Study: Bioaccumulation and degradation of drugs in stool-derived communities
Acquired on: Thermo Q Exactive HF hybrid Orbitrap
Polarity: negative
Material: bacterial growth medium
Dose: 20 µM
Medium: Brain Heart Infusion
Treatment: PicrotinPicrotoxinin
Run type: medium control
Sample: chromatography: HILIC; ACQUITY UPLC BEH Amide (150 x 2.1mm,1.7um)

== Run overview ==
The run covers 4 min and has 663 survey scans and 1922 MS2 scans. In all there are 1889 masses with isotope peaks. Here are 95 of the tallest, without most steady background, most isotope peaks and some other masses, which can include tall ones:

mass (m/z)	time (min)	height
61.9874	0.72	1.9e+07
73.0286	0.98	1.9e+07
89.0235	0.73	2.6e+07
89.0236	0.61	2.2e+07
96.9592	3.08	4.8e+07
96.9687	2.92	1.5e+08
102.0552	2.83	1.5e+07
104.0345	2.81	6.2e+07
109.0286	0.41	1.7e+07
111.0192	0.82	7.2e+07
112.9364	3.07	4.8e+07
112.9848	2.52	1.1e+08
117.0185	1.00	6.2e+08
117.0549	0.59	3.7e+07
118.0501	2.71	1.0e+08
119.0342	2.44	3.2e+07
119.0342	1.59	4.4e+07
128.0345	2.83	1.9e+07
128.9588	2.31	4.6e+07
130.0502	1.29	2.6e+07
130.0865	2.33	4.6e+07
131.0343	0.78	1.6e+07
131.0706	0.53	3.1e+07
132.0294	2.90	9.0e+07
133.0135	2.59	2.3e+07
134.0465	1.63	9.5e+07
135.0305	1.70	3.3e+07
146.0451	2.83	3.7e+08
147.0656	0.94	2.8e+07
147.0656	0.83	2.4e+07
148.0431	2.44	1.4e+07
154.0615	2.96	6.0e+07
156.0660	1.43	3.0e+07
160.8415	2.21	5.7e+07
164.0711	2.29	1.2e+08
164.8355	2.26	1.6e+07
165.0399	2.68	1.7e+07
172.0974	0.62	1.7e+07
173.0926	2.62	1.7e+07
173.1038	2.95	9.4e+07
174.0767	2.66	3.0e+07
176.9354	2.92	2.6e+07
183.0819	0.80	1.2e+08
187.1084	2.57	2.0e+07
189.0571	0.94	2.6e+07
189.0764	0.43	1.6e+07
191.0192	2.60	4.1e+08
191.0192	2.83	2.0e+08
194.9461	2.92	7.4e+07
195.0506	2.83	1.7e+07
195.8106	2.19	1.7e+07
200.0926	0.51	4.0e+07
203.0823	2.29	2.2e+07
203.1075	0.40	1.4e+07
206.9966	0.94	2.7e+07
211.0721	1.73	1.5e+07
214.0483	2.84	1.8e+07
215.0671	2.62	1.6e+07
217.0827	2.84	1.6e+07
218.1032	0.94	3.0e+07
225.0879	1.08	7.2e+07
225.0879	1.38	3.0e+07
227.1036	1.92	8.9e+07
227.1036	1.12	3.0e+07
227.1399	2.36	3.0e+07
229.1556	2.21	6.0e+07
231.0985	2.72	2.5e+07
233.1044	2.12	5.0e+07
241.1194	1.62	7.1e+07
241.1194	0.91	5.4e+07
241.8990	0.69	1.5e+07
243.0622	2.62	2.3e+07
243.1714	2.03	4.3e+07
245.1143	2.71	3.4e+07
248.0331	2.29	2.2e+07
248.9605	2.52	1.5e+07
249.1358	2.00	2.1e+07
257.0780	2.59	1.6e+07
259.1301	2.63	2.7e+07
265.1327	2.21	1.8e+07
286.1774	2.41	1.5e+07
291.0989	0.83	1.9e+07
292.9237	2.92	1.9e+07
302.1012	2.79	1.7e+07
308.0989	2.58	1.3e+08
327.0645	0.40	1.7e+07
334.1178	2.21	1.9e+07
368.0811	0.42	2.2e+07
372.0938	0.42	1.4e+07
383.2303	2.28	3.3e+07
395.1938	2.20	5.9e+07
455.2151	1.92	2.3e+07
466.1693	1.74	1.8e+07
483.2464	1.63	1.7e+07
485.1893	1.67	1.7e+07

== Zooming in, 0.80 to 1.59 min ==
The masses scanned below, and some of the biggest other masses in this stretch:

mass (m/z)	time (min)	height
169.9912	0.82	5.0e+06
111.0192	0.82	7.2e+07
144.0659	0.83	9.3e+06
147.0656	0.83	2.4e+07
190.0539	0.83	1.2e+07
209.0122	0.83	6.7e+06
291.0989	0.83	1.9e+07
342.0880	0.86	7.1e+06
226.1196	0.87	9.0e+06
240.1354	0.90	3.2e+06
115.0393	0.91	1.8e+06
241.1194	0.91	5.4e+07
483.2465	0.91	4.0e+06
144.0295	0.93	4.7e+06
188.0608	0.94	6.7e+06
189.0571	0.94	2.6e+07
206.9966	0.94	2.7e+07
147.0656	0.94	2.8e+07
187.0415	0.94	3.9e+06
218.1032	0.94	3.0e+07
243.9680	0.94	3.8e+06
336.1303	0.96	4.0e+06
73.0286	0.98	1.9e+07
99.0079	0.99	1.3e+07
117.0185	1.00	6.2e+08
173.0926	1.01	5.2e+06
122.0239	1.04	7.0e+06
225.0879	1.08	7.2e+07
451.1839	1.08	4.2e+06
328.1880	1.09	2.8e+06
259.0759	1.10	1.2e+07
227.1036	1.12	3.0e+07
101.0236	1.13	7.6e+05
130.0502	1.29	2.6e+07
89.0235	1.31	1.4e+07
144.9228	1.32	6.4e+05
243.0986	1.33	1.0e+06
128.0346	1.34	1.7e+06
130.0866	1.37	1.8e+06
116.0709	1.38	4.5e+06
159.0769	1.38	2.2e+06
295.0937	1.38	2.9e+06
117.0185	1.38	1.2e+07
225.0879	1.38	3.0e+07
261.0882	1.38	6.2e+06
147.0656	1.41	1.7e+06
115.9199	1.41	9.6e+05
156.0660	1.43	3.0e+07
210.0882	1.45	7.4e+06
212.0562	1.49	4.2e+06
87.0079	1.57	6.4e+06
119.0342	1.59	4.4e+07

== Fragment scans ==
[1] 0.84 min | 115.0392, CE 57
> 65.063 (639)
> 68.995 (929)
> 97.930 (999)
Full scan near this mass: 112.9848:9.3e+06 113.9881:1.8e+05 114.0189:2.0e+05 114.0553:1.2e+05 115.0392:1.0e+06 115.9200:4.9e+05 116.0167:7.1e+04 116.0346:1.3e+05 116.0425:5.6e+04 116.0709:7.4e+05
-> Composition C5H7O3-; not identified further. This scan alone may not settle the call. Some main peaks are unassigned, so the spectrum may be mixed.

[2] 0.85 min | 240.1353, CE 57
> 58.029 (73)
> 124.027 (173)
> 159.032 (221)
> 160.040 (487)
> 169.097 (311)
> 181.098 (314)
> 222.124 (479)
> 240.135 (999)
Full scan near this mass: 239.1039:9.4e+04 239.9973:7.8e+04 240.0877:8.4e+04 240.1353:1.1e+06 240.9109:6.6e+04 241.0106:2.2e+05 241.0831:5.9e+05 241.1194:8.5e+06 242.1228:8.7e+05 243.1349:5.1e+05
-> Composition C11H18N3O3-; not identified further. (p = 0.91). Likely class: Carboxylic acids and derivatives.
Peak formulas, by exact mass: 58.029 C2H4NO-; 169.097 C8H13N2O2- (C3H5NO lost); 181.098 C9H13N2O2- (C2H5NO lost); 222.124 C11H16N3O2- (H2O lost); 240.135 C11H18N3O3- (precursor)

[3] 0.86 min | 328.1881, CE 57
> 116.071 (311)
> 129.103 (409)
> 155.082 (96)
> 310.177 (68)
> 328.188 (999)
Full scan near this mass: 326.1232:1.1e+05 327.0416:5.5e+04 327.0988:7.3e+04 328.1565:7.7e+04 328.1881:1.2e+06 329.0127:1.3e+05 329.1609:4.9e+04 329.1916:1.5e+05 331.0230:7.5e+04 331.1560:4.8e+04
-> Composition C15H26N3O5-; not identified further. This scan alone may not settle the call. (p = 0.92).
Peak formulas, by exact mass: 116.071 C5H10NO2-; 129.103 C6H13N2O-; 155.082 C7H11N2O2-; 310.177 C15H24N3O4- (H2O lost); 328.188 C15H26N3O5- (precursor)

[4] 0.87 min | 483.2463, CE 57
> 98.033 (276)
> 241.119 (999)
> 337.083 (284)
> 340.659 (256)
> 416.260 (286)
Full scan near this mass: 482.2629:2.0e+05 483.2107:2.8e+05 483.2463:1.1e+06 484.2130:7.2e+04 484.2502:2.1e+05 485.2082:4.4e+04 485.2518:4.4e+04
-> Composition C22H35N4O8-; not identified further. This ion alone may not settle the call.

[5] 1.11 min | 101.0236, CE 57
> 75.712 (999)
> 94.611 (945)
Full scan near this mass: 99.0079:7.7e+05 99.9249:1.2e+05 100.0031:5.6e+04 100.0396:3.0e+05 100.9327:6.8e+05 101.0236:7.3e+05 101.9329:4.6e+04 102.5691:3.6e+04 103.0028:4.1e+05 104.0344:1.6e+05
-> Tentative composition C4H5O3-. This ion alone may not settle the call.

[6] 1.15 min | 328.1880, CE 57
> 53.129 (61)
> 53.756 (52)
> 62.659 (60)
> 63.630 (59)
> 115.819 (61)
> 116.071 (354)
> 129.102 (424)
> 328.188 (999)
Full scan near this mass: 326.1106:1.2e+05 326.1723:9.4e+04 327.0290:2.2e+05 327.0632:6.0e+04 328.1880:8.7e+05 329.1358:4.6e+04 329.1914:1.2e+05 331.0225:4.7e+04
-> Composition C15H26N3O5-; not identified further. (p = 0.94).
Peak formulas, by exact mass: 116.071 C5H10NO2-; 129.102 C6H13N2O-; 328.188 C15H26N3O5- (precursor)

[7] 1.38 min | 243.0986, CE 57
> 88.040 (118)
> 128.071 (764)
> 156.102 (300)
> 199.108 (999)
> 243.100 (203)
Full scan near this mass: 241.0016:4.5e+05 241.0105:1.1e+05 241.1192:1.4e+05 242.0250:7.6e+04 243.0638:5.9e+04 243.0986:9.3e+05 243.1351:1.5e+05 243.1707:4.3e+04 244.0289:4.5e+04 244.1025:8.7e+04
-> Tentative composition C10H15N2O5-. (p = 0.74).
Peak formulas, by exact mass: 88.040 C3H6NO2-; 128.071 C6H10NO2-; 156.102 C8H14NO2- (C2HNO3 lost); 199.108 C9H15N2O3- (CO2 lost)

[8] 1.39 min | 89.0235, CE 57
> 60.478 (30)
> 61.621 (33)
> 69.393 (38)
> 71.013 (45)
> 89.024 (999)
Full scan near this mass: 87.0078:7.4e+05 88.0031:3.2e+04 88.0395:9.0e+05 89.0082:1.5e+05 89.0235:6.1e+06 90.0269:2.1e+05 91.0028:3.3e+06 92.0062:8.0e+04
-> Composition C3H5O3-; not identified further. This scan alone may not settle the call.

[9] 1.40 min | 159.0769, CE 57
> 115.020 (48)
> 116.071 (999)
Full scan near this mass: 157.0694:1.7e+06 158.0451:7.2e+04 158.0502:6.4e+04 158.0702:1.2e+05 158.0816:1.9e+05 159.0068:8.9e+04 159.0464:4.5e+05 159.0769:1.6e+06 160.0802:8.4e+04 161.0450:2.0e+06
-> [M-H]- of C6H12N2O3; best candidate, uncertain: N-carbamoyl-valine, CC(C)C(NC(N)=O)C(=O)O. (p = 0.62).
Possible structures for C6H12N2O3 [M-H]- (probability): N-carbamoyl-valine, CC(C)C(NC(N)=O)C(=O)O (62%); not listed (38%)
Peak formulas, by exact mass: 116.071 C5H10NO2- (HNCO lost)

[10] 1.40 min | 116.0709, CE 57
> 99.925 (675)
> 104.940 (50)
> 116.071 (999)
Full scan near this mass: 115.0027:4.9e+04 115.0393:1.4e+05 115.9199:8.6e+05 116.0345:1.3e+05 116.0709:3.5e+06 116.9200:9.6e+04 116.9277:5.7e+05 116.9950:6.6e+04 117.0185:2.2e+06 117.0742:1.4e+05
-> Composition C5H10NO2-; not identified further. This scan alone may not settle the call.

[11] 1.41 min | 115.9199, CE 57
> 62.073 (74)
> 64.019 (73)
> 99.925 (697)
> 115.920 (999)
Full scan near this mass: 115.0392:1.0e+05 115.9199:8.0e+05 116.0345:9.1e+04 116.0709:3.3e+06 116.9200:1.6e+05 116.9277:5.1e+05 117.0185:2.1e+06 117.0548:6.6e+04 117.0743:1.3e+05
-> Likely inorganic or metal-containing ion. This scan alone may not settle the call. (p = 0.78) The spectrum may be mixed.

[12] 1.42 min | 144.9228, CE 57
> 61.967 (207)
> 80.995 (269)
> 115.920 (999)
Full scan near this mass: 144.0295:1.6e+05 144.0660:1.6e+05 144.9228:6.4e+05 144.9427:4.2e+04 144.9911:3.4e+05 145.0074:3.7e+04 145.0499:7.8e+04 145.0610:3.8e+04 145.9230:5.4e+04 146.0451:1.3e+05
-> Likely inorganic or metal-containing ion. This scan alone may not settle the call. (p = 0.76)

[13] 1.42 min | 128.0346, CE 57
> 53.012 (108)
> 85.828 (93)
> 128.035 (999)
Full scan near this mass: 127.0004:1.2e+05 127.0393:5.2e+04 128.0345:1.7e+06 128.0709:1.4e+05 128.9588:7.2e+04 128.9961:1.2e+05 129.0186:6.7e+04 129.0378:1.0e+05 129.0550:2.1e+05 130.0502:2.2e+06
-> Composition C5H6NO3-; not identified further. This scan alone may not settle the call.

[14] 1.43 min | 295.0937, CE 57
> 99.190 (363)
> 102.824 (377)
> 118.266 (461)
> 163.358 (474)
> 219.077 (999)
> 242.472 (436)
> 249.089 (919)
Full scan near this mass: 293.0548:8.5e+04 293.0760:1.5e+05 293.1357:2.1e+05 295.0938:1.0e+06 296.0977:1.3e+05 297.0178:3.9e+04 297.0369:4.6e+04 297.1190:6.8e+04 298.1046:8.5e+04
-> Composition C13H15N2O6-; not identified further. This scan alone may not settle the call. Some main peaks are unassigned, so the spectrum may be mixed.

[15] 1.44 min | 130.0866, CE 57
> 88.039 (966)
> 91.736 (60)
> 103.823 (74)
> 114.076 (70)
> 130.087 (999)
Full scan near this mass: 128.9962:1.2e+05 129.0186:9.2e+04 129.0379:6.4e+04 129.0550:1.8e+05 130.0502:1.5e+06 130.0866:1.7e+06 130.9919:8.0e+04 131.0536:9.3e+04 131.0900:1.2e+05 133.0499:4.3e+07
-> Ion C6H12NO2-, likely [M-H]- of C6H13NO2; structure open. This scan alone may not settle the call. (p = 0.82).
Peak formulas, by exact mass: 88.039 C3H6NO2- (C3H6 lost); 130.087 C6H12NO2- (precursor)

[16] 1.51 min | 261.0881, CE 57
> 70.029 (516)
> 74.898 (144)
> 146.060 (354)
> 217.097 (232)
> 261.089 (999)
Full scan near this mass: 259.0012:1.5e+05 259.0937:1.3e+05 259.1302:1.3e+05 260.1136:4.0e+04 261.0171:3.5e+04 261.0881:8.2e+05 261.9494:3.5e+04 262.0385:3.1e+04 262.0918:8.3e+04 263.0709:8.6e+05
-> [M-H]- of C13H14N2O4; a weak lead is O=C(O)CC1NC(=O)C(Cc2ccccc2)NC1=O or something close to it. (p = 0.64).
Peak formulas, by exact mass: 70.029 C3H4NO-; 146.060 C9H8NO-; 217.097 C12H13N2O2- (CO2 lost); 261.089 C13H13N2O4- (precursor)

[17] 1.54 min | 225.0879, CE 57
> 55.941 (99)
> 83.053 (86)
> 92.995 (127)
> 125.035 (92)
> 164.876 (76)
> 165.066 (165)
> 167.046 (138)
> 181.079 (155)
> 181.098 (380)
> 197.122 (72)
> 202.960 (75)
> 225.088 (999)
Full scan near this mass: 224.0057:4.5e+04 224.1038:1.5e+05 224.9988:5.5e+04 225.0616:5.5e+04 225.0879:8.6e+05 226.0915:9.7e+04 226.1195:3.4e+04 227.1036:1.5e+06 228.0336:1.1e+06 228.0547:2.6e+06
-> Composition C10H13N2O4-; not identified further. This scan alone may not settle the call. (p = 0.98).
Peak formulas, by exact mass: 125.035 C5H5N2O2-; 165.066 C8H9N2O2- (C2H4O2 lost); 167.046 C7H7N2O3- (C3H6O lost); 181.098 C9H13N2O2- (CO2 lost); 225.088 C10H13N2O4- (precursor)

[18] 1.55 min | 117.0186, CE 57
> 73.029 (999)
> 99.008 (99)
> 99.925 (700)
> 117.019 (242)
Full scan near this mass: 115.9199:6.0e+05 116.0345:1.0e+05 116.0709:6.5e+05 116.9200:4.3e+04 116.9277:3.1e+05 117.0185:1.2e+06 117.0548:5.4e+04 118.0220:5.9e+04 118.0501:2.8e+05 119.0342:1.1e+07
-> [M-H]- of C4H6O4, probably Succinic acid, O=C(O)CCC(=O)O. (p = 0.75).
Possible structures for C4H6O4 [M-H]- (probability): Succinic acid, O=C(O)CCC(=O)O (75%); not listed (25%)
Peak formulas, by exact mass: 73.029 C3H5O2- (CO2 lost); 99.008 C4H3O3- (H2O lost); 117.019 C4H5O4- (precursor)

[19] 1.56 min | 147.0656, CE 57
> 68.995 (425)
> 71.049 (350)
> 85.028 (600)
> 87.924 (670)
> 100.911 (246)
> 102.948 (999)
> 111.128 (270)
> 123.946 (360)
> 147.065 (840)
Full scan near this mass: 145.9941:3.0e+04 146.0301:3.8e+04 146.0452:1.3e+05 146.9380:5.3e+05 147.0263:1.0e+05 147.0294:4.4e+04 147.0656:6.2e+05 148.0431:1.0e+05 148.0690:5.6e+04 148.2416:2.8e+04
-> Composition C6H11O4-; not identified further. This scan alone may not settle the call. Some main peaks are unassigned, so the spectrum may be mixed. The spectrum may be mixed.

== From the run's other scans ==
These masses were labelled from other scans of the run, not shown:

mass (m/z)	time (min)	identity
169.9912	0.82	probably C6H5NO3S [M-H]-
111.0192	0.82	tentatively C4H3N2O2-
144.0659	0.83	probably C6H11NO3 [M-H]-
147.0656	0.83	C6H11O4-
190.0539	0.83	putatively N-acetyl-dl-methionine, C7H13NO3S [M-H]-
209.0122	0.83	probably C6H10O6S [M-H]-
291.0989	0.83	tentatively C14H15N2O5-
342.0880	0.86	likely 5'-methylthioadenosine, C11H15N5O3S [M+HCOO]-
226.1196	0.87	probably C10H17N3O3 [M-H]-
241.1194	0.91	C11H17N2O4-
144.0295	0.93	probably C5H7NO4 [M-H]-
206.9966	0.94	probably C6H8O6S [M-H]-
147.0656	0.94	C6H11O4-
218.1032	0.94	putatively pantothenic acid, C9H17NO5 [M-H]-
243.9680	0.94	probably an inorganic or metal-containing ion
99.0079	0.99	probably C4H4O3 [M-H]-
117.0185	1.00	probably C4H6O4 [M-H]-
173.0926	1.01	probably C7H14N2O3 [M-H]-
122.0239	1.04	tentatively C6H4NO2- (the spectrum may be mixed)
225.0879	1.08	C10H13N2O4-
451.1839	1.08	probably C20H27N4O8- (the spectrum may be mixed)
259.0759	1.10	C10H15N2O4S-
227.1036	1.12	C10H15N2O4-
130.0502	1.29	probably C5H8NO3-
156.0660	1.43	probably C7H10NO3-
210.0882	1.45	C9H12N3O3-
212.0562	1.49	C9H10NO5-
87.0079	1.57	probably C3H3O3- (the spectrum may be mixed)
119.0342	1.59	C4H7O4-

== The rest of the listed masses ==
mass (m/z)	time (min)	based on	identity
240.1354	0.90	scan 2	C11H18N3O3-
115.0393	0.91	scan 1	probably C5H7O3- (the spectrum may be mixed)
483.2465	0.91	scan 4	probably C22H35N4O8-
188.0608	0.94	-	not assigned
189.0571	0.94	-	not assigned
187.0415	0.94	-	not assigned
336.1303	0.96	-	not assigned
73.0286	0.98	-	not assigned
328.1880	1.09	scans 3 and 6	probably C15H26N3O5-
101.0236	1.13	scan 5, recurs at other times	tentatively C4H5O3- (perhaps background, or a peak's tail)
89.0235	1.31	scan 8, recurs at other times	probably C3H5O3- (perhaps background, or a peak's tail)
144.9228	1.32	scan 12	probably an inorganic or metal-containing ion
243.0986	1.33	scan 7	tentatively C10H15N2O5-
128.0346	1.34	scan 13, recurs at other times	probably C5H6NO3- (perhaps background, or a peak's tail)
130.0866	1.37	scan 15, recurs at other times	probably C6H13NO2 [M-H]- (perhaps background, or a peak's tail)
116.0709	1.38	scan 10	probably C5H10NO2-
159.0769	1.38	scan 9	tentatively N-carbamoyl-valine, C6H12N2O3 [M-H]-
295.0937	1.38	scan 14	probably C13H15N2O6- (the spectrum may be mixed)
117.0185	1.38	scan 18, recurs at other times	likely Succinic acid, C4H6O4 [M-H]- (perhaps background, or a peak's tail)
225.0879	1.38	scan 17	probably C10H13N2O4-
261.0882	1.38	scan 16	tentatively O=C(O)CC1NC(=O)C(Cc2ccccc2)NC1=O or an isomer, C13H14N2O4 [M-H]-
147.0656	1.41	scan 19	probably C6H11O4- (the spectrum may be mixed)
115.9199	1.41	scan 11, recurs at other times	probably an inorganic or metal-containing ion (perhaps background, or a peak's tail)